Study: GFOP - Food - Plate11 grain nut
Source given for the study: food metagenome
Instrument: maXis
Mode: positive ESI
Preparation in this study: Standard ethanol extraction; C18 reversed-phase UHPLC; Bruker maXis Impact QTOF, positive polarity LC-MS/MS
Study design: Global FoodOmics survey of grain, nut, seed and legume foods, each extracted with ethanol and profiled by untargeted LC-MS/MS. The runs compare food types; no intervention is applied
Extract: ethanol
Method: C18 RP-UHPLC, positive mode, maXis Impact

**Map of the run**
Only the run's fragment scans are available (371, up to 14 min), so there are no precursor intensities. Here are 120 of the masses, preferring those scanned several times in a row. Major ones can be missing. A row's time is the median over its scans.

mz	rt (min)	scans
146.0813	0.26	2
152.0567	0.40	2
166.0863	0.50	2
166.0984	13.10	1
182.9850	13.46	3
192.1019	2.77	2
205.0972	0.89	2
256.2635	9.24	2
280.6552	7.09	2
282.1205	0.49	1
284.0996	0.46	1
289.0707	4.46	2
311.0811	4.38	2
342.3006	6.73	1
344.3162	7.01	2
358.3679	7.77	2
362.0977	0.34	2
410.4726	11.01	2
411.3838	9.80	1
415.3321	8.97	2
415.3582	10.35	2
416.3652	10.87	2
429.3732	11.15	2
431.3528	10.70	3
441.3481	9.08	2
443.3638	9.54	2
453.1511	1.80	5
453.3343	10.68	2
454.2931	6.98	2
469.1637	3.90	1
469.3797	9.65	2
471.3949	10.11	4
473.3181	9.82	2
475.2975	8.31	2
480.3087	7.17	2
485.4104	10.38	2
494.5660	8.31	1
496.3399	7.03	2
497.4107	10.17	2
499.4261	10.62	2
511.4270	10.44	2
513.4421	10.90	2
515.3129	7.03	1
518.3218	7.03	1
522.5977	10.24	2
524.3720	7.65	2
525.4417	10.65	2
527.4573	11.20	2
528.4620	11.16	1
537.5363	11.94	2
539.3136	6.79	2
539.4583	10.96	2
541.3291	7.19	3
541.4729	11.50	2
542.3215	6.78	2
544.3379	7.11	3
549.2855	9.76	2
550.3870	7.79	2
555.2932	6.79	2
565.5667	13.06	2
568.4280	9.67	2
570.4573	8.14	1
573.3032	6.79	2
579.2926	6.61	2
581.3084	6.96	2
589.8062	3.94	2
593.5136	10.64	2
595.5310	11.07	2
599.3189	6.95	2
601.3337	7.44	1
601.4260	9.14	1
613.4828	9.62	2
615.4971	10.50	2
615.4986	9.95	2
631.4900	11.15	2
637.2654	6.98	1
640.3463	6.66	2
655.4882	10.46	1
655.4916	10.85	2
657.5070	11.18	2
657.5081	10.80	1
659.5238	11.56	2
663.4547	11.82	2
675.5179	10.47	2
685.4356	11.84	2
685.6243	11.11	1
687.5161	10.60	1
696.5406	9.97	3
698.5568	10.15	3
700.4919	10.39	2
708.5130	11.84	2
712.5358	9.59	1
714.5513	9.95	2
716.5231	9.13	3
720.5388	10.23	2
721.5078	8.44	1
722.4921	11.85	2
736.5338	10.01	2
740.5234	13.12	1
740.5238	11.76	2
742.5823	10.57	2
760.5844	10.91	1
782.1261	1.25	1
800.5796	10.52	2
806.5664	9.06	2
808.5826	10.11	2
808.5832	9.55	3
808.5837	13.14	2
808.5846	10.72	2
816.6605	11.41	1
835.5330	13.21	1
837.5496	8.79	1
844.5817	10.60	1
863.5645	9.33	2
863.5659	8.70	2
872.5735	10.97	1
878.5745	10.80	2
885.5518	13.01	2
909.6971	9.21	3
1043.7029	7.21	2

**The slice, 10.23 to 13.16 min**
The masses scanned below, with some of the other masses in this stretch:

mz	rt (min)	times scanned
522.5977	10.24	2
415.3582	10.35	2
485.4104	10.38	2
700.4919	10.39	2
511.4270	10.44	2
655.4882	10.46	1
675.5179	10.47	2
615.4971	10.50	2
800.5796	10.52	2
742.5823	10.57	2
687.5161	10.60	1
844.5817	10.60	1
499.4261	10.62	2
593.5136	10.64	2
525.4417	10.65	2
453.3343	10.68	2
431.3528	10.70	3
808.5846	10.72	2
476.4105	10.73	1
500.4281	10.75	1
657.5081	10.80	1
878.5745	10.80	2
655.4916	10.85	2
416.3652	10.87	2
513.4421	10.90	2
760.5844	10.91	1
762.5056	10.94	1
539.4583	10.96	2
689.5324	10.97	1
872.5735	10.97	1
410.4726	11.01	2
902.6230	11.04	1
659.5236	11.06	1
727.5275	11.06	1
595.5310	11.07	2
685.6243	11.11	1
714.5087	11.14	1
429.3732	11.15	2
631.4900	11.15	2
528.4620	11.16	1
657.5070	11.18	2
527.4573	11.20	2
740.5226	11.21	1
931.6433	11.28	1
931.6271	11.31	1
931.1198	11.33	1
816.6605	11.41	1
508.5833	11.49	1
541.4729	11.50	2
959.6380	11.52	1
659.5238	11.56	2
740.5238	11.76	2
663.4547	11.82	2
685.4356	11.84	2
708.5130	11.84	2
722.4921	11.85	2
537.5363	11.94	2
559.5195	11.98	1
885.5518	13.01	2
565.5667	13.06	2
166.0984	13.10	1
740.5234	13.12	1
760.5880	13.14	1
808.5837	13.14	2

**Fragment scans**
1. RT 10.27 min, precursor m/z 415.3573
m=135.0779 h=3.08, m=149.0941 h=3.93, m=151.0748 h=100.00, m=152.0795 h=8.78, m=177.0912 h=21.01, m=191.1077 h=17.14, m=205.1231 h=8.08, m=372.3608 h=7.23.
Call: Tentative composition C28H47O2+. Class: Prenol lipids.
Peak formulas, by exact mass:
- 151.0748 = C9H11O2+
- 177.0912 = C11H13O2+
- 191.1077 = C12H15O2+
- 205.1231 = C13H17O2+
Structure candidates for C28H46O2 [M+H]+, most likely first:
- CC(C)=CCCC(C)CCCC(C)CCCC1(C)CCc2cc(O)c(C)c(C)c2O1 (28%)
- CC(C)=CCCC(C)CCCC(C)CCCC1(C)CCc2c(C)c(O)cc(C)c2O1 (13%)
- not listed (59%)

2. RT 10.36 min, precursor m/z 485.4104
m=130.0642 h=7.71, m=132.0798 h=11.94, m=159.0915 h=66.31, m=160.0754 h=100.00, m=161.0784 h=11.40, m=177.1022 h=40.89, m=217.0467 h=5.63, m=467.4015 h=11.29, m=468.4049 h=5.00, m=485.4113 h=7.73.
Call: Likely N-[2-(5-hydroxy-1H-indol-3-yl)ethyl]henicosanamide, CCCCCCCCCCCCCCCCCCCCC(=O)NCCc1c[nH]c2ccc(O)cc12 or a close isomer (C31H52N2O2, [M+H]+). Class: Indoles and derivatives.
Peak formulas, by exact mass:
- 130.0642 = C9H8N+
- 159.0915 = C10H11N2+
- 160.0754 = C10H10NO+
- 177.1022 = C10H13N2O+
- 467.4015 = C31H51N2O+ loss of H2O
- 485.4113 = C31H53N2O2+ precursor

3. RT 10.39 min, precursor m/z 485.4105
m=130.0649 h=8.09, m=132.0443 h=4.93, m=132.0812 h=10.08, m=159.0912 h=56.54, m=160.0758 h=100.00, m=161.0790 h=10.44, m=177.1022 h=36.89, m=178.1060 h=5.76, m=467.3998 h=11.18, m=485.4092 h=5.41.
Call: Likely N-[2-(5-hydroxy-1H-indol-3-yl)ethyl]henicosanamide, CCCCCCCCCCCCCCCCCCCCC(=O)NCCc1c[nH]c2ccc(O)cc12 or a close isomer (C31H52N2O2, [M+H]+). Class: Indoles and derivatives.
Peak formulas, by exact mass:
- 130.0649 = C9H8N+
- 132.0443 = C8H6NO+
- 132.0812 = C9H10N+
- 159.0912 = C10H11N2+
- 160.0758 = C10H10NO+
- 177.1022 = C10H13N2O+
- 467.3998 = C31H51N2O+ loss of H2O
- 485.4092 = C31H53N2O2+ precursor

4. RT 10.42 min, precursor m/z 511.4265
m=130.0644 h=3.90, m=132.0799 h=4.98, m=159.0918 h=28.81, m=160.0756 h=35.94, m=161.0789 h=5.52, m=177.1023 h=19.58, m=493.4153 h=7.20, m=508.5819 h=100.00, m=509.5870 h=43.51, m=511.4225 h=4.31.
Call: C33H55N2O2+; most likely C33H54N2O2 as [M+H]+. No structure assigned. Much of the strong signal is not assigned to this ion.

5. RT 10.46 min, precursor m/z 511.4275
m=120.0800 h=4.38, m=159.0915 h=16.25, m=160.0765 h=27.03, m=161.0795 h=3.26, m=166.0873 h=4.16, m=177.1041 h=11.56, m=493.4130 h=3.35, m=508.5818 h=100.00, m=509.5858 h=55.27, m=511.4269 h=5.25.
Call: C33H55N2O2+; most likely C33H54N2O2 as [M+H]+. No structure assigned. Much of the strong signal is not assigned to this ion.

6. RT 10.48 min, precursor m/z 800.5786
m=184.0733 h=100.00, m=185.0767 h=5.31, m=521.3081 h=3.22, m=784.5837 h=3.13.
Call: C44H83NO9P+; most likely C44H82NO9P as [M+H]+. No structure assigned. Class: Glycerophospholipids.
Peak formulas, by exact mass:
- 184.0733 = C5H15NO4P+

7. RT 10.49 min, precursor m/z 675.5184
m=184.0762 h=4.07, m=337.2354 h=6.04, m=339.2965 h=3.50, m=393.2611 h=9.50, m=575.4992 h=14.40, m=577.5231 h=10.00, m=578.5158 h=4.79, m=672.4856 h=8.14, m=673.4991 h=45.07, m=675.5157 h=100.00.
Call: The ion is C39H72NaO7+.

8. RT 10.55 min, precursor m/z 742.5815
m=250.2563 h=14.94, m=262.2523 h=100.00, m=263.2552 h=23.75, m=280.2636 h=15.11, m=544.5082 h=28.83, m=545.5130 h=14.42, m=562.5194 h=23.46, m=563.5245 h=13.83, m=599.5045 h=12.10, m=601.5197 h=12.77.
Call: C42H80NO9+; most likely C42H79NO9 as [M+H]+. No structure assigned. Class: Sphingolipids.
Peak formulas, by exact mass:
- 262.2523 = C18H32N+
- 280.2636 = C18H34NO+
- 544.5082 = C36H66NO2+ loss of C6H14O7
- 562.5194 = C36H68NO3+ loss of C6H12O6
- 599.5045 = C39H67O4+
- 601.5197 = C39H69O4+

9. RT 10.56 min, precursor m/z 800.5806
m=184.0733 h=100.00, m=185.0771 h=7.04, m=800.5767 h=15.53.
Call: C44H83NO9P+; most likely C44H82NO9P as [M+H]+. No structure assigned. Class: Glycerophospholipids.
Peak formulas, by exact mass:
- 184.0733 = C5H15NO4P+
- 800.5767 = C44H83NO9P+ precursor

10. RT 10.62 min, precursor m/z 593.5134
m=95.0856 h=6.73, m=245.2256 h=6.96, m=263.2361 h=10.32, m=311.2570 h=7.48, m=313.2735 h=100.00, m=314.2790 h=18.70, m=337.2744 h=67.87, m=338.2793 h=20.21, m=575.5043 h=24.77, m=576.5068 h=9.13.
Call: Tentative composition C37H69O5+.
Peak formulas, by exact mass:
- 95.0856 = C7H11+
- 245.2256 = C18H29+
- 263.2361 = C18H31O+
- 311.2570 = C19H35O3+
- 313.2735 = C19H37O3+
- 337.2744 = C21H37O3+
- 575.5043 = C37H67O4+ loss of H2O

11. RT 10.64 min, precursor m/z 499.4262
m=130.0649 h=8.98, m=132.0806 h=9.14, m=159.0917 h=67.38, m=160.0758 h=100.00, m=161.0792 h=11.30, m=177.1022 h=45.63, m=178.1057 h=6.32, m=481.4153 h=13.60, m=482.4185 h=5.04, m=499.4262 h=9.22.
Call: C32H54N2O2, seen as [M+H]+. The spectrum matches N-behenoyl-5-hydroxytryptamide, CCCCCCCCCCCCCCCCCCCCCC(=O)NCCc1c[nH]c2ccc(O)cc12 (MSI level 2). The spectrum does not place double bonds or branches. (Organoheterocyclic compounds > Indoles and derivatives).
Peak formulas, by exact mass:
- 130.0649 = C9H8N+
- 132.0806 = C9H10N+
- 159.0917 = C10H11N2+
- 160.0758 = C10H10NO+
- 177.1022 = C10H13N2O+
- 481.4153 = C32H53N2O+ loss of H2O
- 499.4262 = C32H55N2O2+ precursor

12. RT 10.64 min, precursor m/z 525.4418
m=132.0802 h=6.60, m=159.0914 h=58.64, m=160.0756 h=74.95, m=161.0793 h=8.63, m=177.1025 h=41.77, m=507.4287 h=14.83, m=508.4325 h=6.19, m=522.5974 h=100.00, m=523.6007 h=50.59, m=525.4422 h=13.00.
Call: C34H57N2O2+; most likely C34H56N2O2 as [M+H]+. No structure assigned. Class: Indoles and derivatives.
Peak formulas, by exact mass:
- 132.0802 = C9H10N+
- 159.0914 = C10H11N2+
- 160.0756 = C10H10NO+
- 177.1025 = C10H13N2O+
- 525.4422 = C34H57N2O2+ precursor

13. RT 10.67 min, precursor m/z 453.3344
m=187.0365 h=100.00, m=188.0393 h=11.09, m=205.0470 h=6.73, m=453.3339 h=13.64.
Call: Tentative composition C28H46NaO3+.
Peak formulas, by exact mass:
- 187.0365 = C9H8NaO3+
- 453.3339 = C28H46NaO3+ precursor
Structure candidates for C28H46O3 [M+Na]+, most likely first:
- Cc1c(O)cc2c(c1C=O)OC(C)(CCCC(C)CCCC(C)CCCC(C)C)CC2 (11%)
- Cc1cc(O)c(C=O)c2c1OC(C)(CCCC(C)CCCC(C)CCCC(C)C)CC2 (10%)
- CC(=O)c1c(O)ccc2c1OC(C)(CCCC(C)CCCC(C)CCCC(C)C)CC2 (6%)
- CC(=O)c1cc2c(cc1O)OC(C)(CCCC(C)CCCC(C)CCCC(C)C)CC2 (4%)
- not listed (69%)

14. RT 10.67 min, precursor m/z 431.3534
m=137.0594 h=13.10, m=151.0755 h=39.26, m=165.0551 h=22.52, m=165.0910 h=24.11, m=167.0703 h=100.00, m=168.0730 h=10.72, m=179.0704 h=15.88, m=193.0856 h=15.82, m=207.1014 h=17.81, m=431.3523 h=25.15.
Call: C28H47O3+; most likely C28H46O3 as [M+H]+. No structure assigned.
Peak formulas, by exact mass:
- 137.0594 = C8H9O2+
- 151.0755 = C9H11O2+
- 165.0551 = C9H9O3+
- 165.0910 = C10H13O2+
- 167.0703 = C9H11O3+
- 179.0704 = C10H11O3+
- 193.0856 = C11H13O3+
- 207.1014 = C12H15O3+
- 431.3523 = C28H47O3+ precursor
Structure candidates for C28H46O3 [M+H]+, most likely first:
- CC1=C(C)C2=C(CCC(C)(CCCC(C)CCCC(C)CCCC(C)C)O2)C(=O)C1=O (11%)
- CC(=CCC1=C(O)C(C)=C(C)C(=O)C1=O)CCCC(C)CCCC(C)CCCC(C)C (6%)
- Cc1c(O)cc2c(c1C)OC(C)(CCCC(C)CCCC(C)CCCC(C)C)CC2=O (5%)
- Cc1c(O)cc2c(c1C=O)OC(C)(CCCC(C)CCCC(C)CCCC(C)C)CC2 (3%)
- not listed (75%)

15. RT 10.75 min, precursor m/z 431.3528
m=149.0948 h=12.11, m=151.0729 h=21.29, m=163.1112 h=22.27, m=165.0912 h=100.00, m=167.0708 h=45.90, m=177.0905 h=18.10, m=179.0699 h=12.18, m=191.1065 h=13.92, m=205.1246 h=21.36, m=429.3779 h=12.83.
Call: Tentative composition C28H47O3+. A better scan would help confirm this.
Peak formulas, by exact mass:
- 163.1112 = C11H15O+
- 165.0912 = C10H13O2+
- 167.0708 = C9H11O3+
- 177.0905 = C11H13O2+
- 179.0699 = C10H11O3+
- 191.1065 = C12H15O2+
Structure candidates for C28H46O3 [M+H]+, most likely first:
- CC1=C(C)C2=C(CCC(C)(CCCC(C)CCCC(C)CCCC(C)C)O2)C(=O)C1=O (7%)
- CC(=CCC1=C(O)C(C)=C(C)C(=O)C1=O)CCCC(C)CCCC(C)CCCC(C)C (4%)
- Cc1c(O)cc2c(c1C)OC(C)(CCCC(C)CCCC(C)CCCC(C)C)CC2=O (3%)
- not listed (86%)

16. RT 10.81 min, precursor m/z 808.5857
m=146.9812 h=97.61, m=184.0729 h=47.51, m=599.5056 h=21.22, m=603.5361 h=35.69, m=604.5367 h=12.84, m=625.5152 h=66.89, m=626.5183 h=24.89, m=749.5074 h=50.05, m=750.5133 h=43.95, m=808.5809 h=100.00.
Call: The ion is C44H84NNaO8P+. Class: Glycerophospholipids.
Peak formulas, by exact mass:
- 146.9812 = C2H5NaO4P+
- 599.5056 = C39H67O4+
- 603.5361 = C39H71O4+
- 749.5074 = C41H75NaO8P+ loss of C3H9N
- 808.5809 = C44H84NNaO8P+ precursor

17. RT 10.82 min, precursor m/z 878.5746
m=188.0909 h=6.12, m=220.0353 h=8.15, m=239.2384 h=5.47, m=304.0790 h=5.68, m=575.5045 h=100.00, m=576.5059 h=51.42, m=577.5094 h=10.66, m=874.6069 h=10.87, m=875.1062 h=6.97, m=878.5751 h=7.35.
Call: The ion is C45H85NO13P+. Class: Glycerophospholipids.
Peak formulas, by exact mass:
- 188.0909 = C8H14NO4+
- 304.0790 = C8H19NO9P+
- 575.5045 = C37H67O4+
- 878.5751 = C45H85NO13P+ precursor

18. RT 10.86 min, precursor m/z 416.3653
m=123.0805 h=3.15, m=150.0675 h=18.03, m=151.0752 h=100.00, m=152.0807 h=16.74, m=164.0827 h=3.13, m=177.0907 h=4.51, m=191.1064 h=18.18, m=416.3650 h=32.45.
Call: Ranked ion formulas (unconfirmed): C24H51NO2P+, score 0.14. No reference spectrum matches.

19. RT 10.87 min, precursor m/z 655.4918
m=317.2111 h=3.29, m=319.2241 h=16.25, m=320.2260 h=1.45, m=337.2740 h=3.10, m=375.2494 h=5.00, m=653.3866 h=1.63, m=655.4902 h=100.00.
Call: C39H68NaO6+; most likely C39H68O6 as [M+Na]+. No structure assigned.
Peak formulas, by exact mass:
- 317.2111 = C20H29O3+
- 319.2241 = C18H32NaO3+
- 337.2740 = C21H37O3+
- 375.2494 = C21H36NaO4+
- 655.4902 = C39H68NaO6+ precursor

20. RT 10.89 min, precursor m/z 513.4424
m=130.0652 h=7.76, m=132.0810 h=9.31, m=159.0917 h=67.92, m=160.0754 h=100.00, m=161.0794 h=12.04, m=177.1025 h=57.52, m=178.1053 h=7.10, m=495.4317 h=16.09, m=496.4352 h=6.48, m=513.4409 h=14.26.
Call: Likely N-[2-(5-hydroxy-1H-indol-3-yl)ethyl]tricosanamide, CCCCCCCCCCCCCCCCCCCCCCC(=O)NCCc1c[nH]c2ccc(O)cc12 or a close isomer (C33H56N2O2, [M+H]+). Class: Indoles and derivatives.
Peak formulas, by exact mass:
- 130.0652 = C9H8N+
- 132.0810 = C9H10N+
- 159.0917 = C10H11N2+
- 160.0754 = C10H10NO+
- 177.1025 = C10H13N2O+
- 495.4317 = C33H55N2O+ loss of H2O
- 513.4409 = C33H57N2O2+ precursor

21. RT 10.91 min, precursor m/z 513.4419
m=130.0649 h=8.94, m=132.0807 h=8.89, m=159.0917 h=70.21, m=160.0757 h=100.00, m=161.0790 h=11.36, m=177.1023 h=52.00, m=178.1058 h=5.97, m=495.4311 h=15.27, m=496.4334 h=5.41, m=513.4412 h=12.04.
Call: Likely N-[2-(5-hydroxy-1H-indol-3-yl)ethyl]tricosanamide, CCCCCCCCCCCCCCCCCCCCCCC(=O)NCCc1c[nH]c2ccc(O)cc12 or a close isomer (C33H56N2O2, [M+H]+). Class: Indoles and derivatives.
Peak formulas, by exact mass:
- 130.0649 = C9H8N+
- 132.0807 = C9H10N+
- 159.0917 = C10H11N2+
- 160.0757 = C10H10NO+
- 177.1023 = C10H13N2O+
- 495.4311 = C33H55N2O+ loss of H2O
- 513.4412 = C33H57N2O2+ precursor

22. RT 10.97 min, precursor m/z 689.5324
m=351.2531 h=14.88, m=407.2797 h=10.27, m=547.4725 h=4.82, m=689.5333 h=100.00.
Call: Tentative composition C40H74NaO7+.
Peak formulas, by exact mass:
- 351.2531 = C21H35O4+
- 407.2797 = C24H39O5+
- 547.4725 = C35H63O4+ loss of C5H11NaO3
- 689.5333 = C40H74NaO7+ precursor

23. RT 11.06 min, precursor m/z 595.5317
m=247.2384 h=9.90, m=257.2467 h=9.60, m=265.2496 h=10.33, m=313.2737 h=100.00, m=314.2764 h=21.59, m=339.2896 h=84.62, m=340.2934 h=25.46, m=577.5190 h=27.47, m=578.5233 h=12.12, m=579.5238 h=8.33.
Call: Ranked ion formulas (unconfirmed): C37H71O5+, score 0.80. Top candidate: [M+H]+ of C37H70O5. Under C37H71O5+: assigned product ions: 577.5190 C37H69O4+, 339.2896 C21H39O3+, 313.2737 C19H37O3+, 257.2467 C16H33O2+. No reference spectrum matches.

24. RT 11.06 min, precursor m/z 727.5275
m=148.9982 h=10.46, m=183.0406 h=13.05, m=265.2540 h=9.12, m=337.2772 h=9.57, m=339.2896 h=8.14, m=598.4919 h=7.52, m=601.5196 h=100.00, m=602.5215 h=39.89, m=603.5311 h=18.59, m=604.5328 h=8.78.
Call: [M+H]+ of C41H75O8P; a weak lead is CCCCCC=CCC=CCCCCCCCC(=O)OC(COC(=O)CCCCCCCC=CCCCCCCCC)COP(=O)(O)OCC or something close to it.
Peak formulas, by exact mass:
- 339.2896 = C21H39O3+
- 601.5196 = C39H69O4+ loss of C2H7O4P

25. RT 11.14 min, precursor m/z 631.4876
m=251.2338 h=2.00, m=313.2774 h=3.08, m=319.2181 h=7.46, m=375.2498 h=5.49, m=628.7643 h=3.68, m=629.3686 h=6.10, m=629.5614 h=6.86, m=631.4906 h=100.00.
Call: The ion is C37H68NaO6+.

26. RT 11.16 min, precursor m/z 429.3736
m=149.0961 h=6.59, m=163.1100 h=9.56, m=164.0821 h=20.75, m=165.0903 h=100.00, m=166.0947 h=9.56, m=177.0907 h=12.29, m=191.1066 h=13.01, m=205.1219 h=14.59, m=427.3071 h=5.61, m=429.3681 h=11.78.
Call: C29H49O2+; most likely C29H48O2 as [M+H]+. No structure assigned. Class: Prenol lipids.
Peak formulas, by exact mass:
- 149.0961 = C10H13O+
- 165.0903 = C10H13O2+
- 177.0907 = C11H13O2+
- 191.1066 = C12H15O2+
- 205.1219 = C13H17O2+
- 429.3681 = C29H49O2+ precursor

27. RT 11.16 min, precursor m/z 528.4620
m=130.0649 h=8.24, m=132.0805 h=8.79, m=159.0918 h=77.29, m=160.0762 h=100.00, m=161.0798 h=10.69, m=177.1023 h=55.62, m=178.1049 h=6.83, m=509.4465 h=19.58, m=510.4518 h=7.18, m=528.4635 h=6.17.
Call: [M+H]+ of C34H58N2O2; a weak lead is N-lignoceroyl-5-hydroxytryptamide, CCCCCCCCCCCCCCCCCCCCCCCC(=O)NCCc1c[nH]c2ccc(O)cc12 or something close to it. Class: Indoles and derivatives. What was isolated is the M+1 isotope of that ion.

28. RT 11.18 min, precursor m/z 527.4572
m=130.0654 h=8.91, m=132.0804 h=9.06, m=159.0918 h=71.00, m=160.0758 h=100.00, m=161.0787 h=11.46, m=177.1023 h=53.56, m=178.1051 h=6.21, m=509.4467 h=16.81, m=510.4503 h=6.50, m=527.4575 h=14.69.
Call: Likely N-lignoceroyl-5-hydroxytryptamide, CCCCCCCCCCCCCCCCCCCCCCCC(=O)NCCc1c[nH]c2ccc(O)cc12 or a close isomer (C34H58N2O2, [M+H]+). Class: Indoles and derivatives.
Peak formulas, by exact mass:
- 130.0654 = C9H8N+
- 132.0804 = C9H10N+
- 159.0918 = C10H11N2+
- 160.0758 = C10H10NO+
- 177.1023 = C10H13N2O+
- 509.4467 = C34H57N2O+ loss of H2O
- 527.4575 = C34H59N2O2+ precursor

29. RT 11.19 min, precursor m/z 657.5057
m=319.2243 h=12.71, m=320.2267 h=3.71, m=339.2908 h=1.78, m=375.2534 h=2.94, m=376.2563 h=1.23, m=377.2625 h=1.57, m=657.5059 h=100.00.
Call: Tentative composition C39H70NaO6+.
Peak formulas, by exact mass:
- 319.2243 = C18H32NaO3+
- 339.2908 = C21H39O3+
- 375.2534 = C23H35O4+
- 657.5059 = C39H70NaO6+ precursor

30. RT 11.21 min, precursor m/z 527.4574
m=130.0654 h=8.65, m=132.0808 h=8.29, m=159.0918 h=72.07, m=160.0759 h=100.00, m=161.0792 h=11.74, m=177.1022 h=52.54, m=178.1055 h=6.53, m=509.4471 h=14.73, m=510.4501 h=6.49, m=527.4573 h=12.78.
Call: Likely N-lignoceroyl-5-hydroxytryptamide, CCCCCCCCCCCCCCCCCCCCCCCC(=O)NCCc1c[nH]c2ccc(O)cc12 or a close isomer (C34H58N2O2, [M+H]+). Class: Indoles and derivatives.
Peak formulas, by exact mass:
- 130.0654 = C9H8N+
- 132.0808 = C9H10N+
- 159.0918 = C10H11N2+
- 160.0759 = C10H10NO+
- 177.1022 = C10H13N2O+
- 509.4471 = C34H57N2O+ loss of H2O
- 527.4573 = C34H59N2O2+ precursor

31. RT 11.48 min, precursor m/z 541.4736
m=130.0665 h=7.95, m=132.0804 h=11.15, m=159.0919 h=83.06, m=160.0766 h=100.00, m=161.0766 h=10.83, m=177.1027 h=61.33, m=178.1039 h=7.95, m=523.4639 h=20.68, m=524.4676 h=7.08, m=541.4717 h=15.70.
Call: Level 2: C35H60N2O2 | [M+H]+ | CCCCCCCCCCCCCCCCCCCCCCCCC(=O)NCCc1c[nH]c2ccc(O)cc12 Chain, branch and double-bond positions are not determined.
Peak formulas, by exact mass:
- 132.0804 = C9H10N+
- 159.0919 = C10H11N2+
- 160.0766 = C10H10NO+
- 177.1027 = C10H13N2O+
- 523.4639 = C35H59N2O+ loss of H2O
- 541.4717 = C35H61N2O2+ precursor

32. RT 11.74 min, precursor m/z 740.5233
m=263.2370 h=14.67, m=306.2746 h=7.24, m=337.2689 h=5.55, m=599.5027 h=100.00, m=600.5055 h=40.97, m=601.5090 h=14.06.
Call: Lipid: PE 36:4 (C41H74NO8P, [M+H]+).
Peak formulas, by exact mass:
- 263.2370 = C18H31O+
- 599.5027 = C39H67O4+ loss of C2H8NO4P

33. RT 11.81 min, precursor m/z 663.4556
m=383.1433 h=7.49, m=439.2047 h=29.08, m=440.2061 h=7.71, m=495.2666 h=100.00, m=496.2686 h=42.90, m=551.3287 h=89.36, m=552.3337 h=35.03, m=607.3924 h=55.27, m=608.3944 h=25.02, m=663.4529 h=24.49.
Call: Putatively Tris(2,4-di-tert-butylphenyl)phosphate (C42H63O4P, [M+H]+): CC(C)(C)c1ccc(OP(=O)(Oc2ccc(C(C)(C)C)cc2C(C)(C)C)Oc2ccc(C(C)(C)C)cc2C(C)(C)C)c(C(C)(C)C)c1. Belongs to Organic acids and derivatives > Organic phosphoric acids and derivatives.
Peak formulas, by exact mass:
- 439.2047 = C26H32O4P+
- 495.2666 = C30H40O4P+ loss of C12H24
- 551.3287 = C34H48O4P+ loss of C8H16
- 607.3924 = C38H56O4P+ loss of C4H8
- 663.4529 = C42H64O4P+ precursor

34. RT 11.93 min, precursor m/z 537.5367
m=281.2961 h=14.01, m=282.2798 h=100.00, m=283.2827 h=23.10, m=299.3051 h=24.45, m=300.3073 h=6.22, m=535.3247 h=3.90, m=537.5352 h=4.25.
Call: [M+H]+ of C34H68N2O2; a weak lead is N-[2-(hexadecanoylamino)ethyl]hexadecanamide, CCCCCCCCCCCCCCCC(=O)NCCNC(=O)CCCCCCCCCCCCCCC or something close to it. Class: Fatty Acyls.
Peak formulas, by exact mass:
- 281.2961 = C18H37N2+
- 282.2798 = C18H36NO+
- 299.3051 = C18H39N2O+
- 537.5352 = C34H69N2O2+ precursor

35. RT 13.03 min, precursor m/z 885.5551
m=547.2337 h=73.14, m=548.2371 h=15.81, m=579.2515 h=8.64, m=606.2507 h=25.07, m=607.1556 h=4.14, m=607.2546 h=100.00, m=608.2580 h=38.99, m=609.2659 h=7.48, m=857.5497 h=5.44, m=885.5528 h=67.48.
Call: C55H73N4O6+; most likely C55H72N4O6 as [M+H]+. No structure assigned. Class: Tetrapyrroles and derivatives.
Peak formulas, by exact mass:
- 547.2337 = C33H31N4O4+
- 607.2546 = C35H35N4O6+
- 885.5528 = C55H73N4O6+ precursor

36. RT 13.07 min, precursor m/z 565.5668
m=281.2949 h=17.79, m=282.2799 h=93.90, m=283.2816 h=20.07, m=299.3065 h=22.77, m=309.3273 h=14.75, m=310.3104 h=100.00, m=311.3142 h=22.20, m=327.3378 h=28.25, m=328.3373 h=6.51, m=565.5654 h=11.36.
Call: Likely N-[2-(hexadecanoylamino)ethyl]octadecanamide, CCCCCCCCCCCCCCCCCC(=O)NCCNC(=O)CCCCCCCCCCCCCCC or a close isomer (C36H72N2O2, [M+H]+). Class: Fatty Acyls.
Peak formulas, by exact mass:
- 281.2949 = C18H37N2+
- 282.2799 = C18H36NO+
- 299.3065 = C18H39N2O+
- 309.3273 = C20H41N2+
- 310.3104 = C20H40NO+
- 327.3378 = C20H43N2O+
- 565.5654 = C36H73N2O2+ precursor

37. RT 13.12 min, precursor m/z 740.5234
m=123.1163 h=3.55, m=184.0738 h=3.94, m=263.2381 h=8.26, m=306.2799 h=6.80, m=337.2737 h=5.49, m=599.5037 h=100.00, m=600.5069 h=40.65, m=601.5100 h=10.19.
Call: Level 3: PE 36:4 | C41H74NO8P | [M+H]+.
Peak formulas, by exact mass:
- 306.2799 = C20H36NO+
- 337.2737 = C21H37O3+
- 599.5037 = C39H67O4+ loss of C2H8NO4P

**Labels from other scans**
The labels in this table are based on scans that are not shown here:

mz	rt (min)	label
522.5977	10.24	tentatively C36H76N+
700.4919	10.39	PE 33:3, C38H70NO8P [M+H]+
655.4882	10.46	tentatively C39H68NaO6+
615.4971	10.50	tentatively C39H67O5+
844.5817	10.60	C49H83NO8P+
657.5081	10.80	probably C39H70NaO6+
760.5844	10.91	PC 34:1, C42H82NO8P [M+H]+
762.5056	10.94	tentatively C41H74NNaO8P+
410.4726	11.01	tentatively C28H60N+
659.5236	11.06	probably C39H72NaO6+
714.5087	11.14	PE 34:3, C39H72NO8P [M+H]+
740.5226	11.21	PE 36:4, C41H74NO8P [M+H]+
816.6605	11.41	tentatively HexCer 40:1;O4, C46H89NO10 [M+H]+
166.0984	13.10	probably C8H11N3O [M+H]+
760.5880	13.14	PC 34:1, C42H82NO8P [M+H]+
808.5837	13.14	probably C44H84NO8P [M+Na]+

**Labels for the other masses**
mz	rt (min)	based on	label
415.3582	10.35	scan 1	tentatively C28H47O2+
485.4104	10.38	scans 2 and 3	likely N-[2-(5-hydroxy-1H-indol-3-yl)ethyl]henicosanamide or an isomer, C31H52N2O2 [M+H]+
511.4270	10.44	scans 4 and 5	probably C33H54N2O2 [M+H]+ (the spectrum may be mixed)
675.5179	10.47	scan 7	probably C39H72NaO7+
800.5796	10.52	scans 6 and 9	probably C44H82NO9P [M+H]+
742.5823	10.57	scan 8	probably C42H79NO9 [M+H]+
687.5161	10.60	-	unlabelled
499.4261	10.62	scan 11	putatively N-behenoyl-5-hydroxytryptamide or an isomer, C32H54N2O2 [M+H]+
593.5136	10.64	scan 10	tentatively C37H69O5+
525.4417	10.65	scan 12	probably C34H56N2O2 [M+H]+
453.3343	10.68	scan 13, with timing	probably [M+Na]+ of the molecule that gives 431.3528 (C28H46O3)
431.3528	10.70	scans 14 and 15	probably C28H46O3 [M+H]+
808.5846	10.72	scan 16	C44H84NNaO8P+
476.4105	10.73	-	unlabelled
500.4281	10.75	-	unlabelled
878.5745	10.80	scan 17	C45H85NO13P+
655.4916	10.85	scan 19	probably C39H68O6 [M+Na]+
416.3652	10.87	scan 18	unlabelled
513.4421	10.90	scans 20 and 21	likely N-[2-(5-hydroxy-1H-indol-3-yl)ethyl]tricosanamide or an isomer, C33H56N2O2 [M+H]+
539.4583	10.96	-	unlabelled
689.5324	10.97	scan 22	tentatively C40H74NaO7+
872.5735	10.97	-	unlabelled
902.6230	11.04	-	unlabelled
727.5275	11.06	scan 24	tentatively CCCCCC=CCC=CCCCCCCCC(=O)OC(COC(=O)CCCCCCCC=CCCCCCCCC)COP(=O)(O)OCC or an isomer, C41H75O8P [M+H]+
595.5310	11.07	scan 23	unlabelled
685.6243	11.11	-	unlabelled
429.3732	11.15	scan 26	probably C29H48O2 [M+H]+
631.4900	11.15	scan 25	probably C37H68NaO6+
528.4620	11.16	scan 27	perhaps an isotope peak of C34H59N2O2+
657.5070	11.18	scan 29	tentatively C39H70NaO6+
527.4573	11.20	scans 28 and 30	likely N-lignoceroyl-5-hydroxytryptamide or an isomer, C34H58N2O2 [M+H]+
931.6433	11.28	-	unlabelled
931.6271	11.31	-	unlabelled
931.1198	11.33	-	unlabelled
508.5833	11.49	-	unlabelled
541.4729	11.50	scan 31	putatively CCCCCCCCCCCCCCCCCCCCCCCCC(=O)NCCc1c[nH]c2ccc(O)cc12 or an isomer, C35H60N2O2 [M+H]+
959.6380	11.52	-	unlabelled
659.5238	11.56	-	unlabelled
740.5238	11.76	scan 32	PE 36:4, C41H74NO8P [M+H]+
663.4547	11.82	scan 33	putatively Tris(2,4-di-tert-butylphenyl)phosphate, C42H63O4P [M+H]+, usually a lab contaminant
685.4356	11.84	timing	probably [M+Na]+ of the molecule that gives 663.4547 (putatively Tris(2,4-di-tert-butylphenyl)phosphate), usually a lab contaminant
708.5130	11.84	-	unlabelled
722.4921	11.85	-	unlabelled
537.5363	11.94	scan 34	tentatively N-[2-(hexadecanoylamino)ethyl]hexadecanamide or an isomer, C34H68N2O2 [M+H]+, usually a lab contaminant
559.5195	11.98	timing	probably [M+Na]+ of the molecule that gives 537.5363 (tentatively N-[2-(hexadecanoylamino)ethyl]hexadecanamide or an isomer), usually a lab contaminant
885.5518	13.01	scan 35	probably C55H72N4O6 [M+H]+
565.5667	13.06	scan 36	likely N-[2-(hexadecanoylamino)ethyl]octadecanamide or an isomer, C36H72N2O2 [M+H]+, usually a lab contaminant
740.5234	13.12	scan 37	PE 36:4, C41H74NO8P [M+H]+

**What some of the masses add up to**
- At 10.70 min, 2 masses probably come from one molecule, C28H46O3: 431.3528 [M+H]+ and 453.3343 [M+Na]+.
- At 11.82 min, 2 masses probably come from one molecule, putatively Tris(2,4-di-tert-butylphenyl)phosphate (C42H63O4P), usually a lab contaminant: 663.4547 [M+H]+ and 685.4356 [M+Na]+.
- At 11.94 min, 2 masses probably come from one molecule, tentatively N-[2-(hexadecanoylamino)ethyl]hexadecanamide or an isomer (C34H68N2O2), usually a lab contaminant: 537.5363 [M+H]+ and 559.5195 [M+Na]+.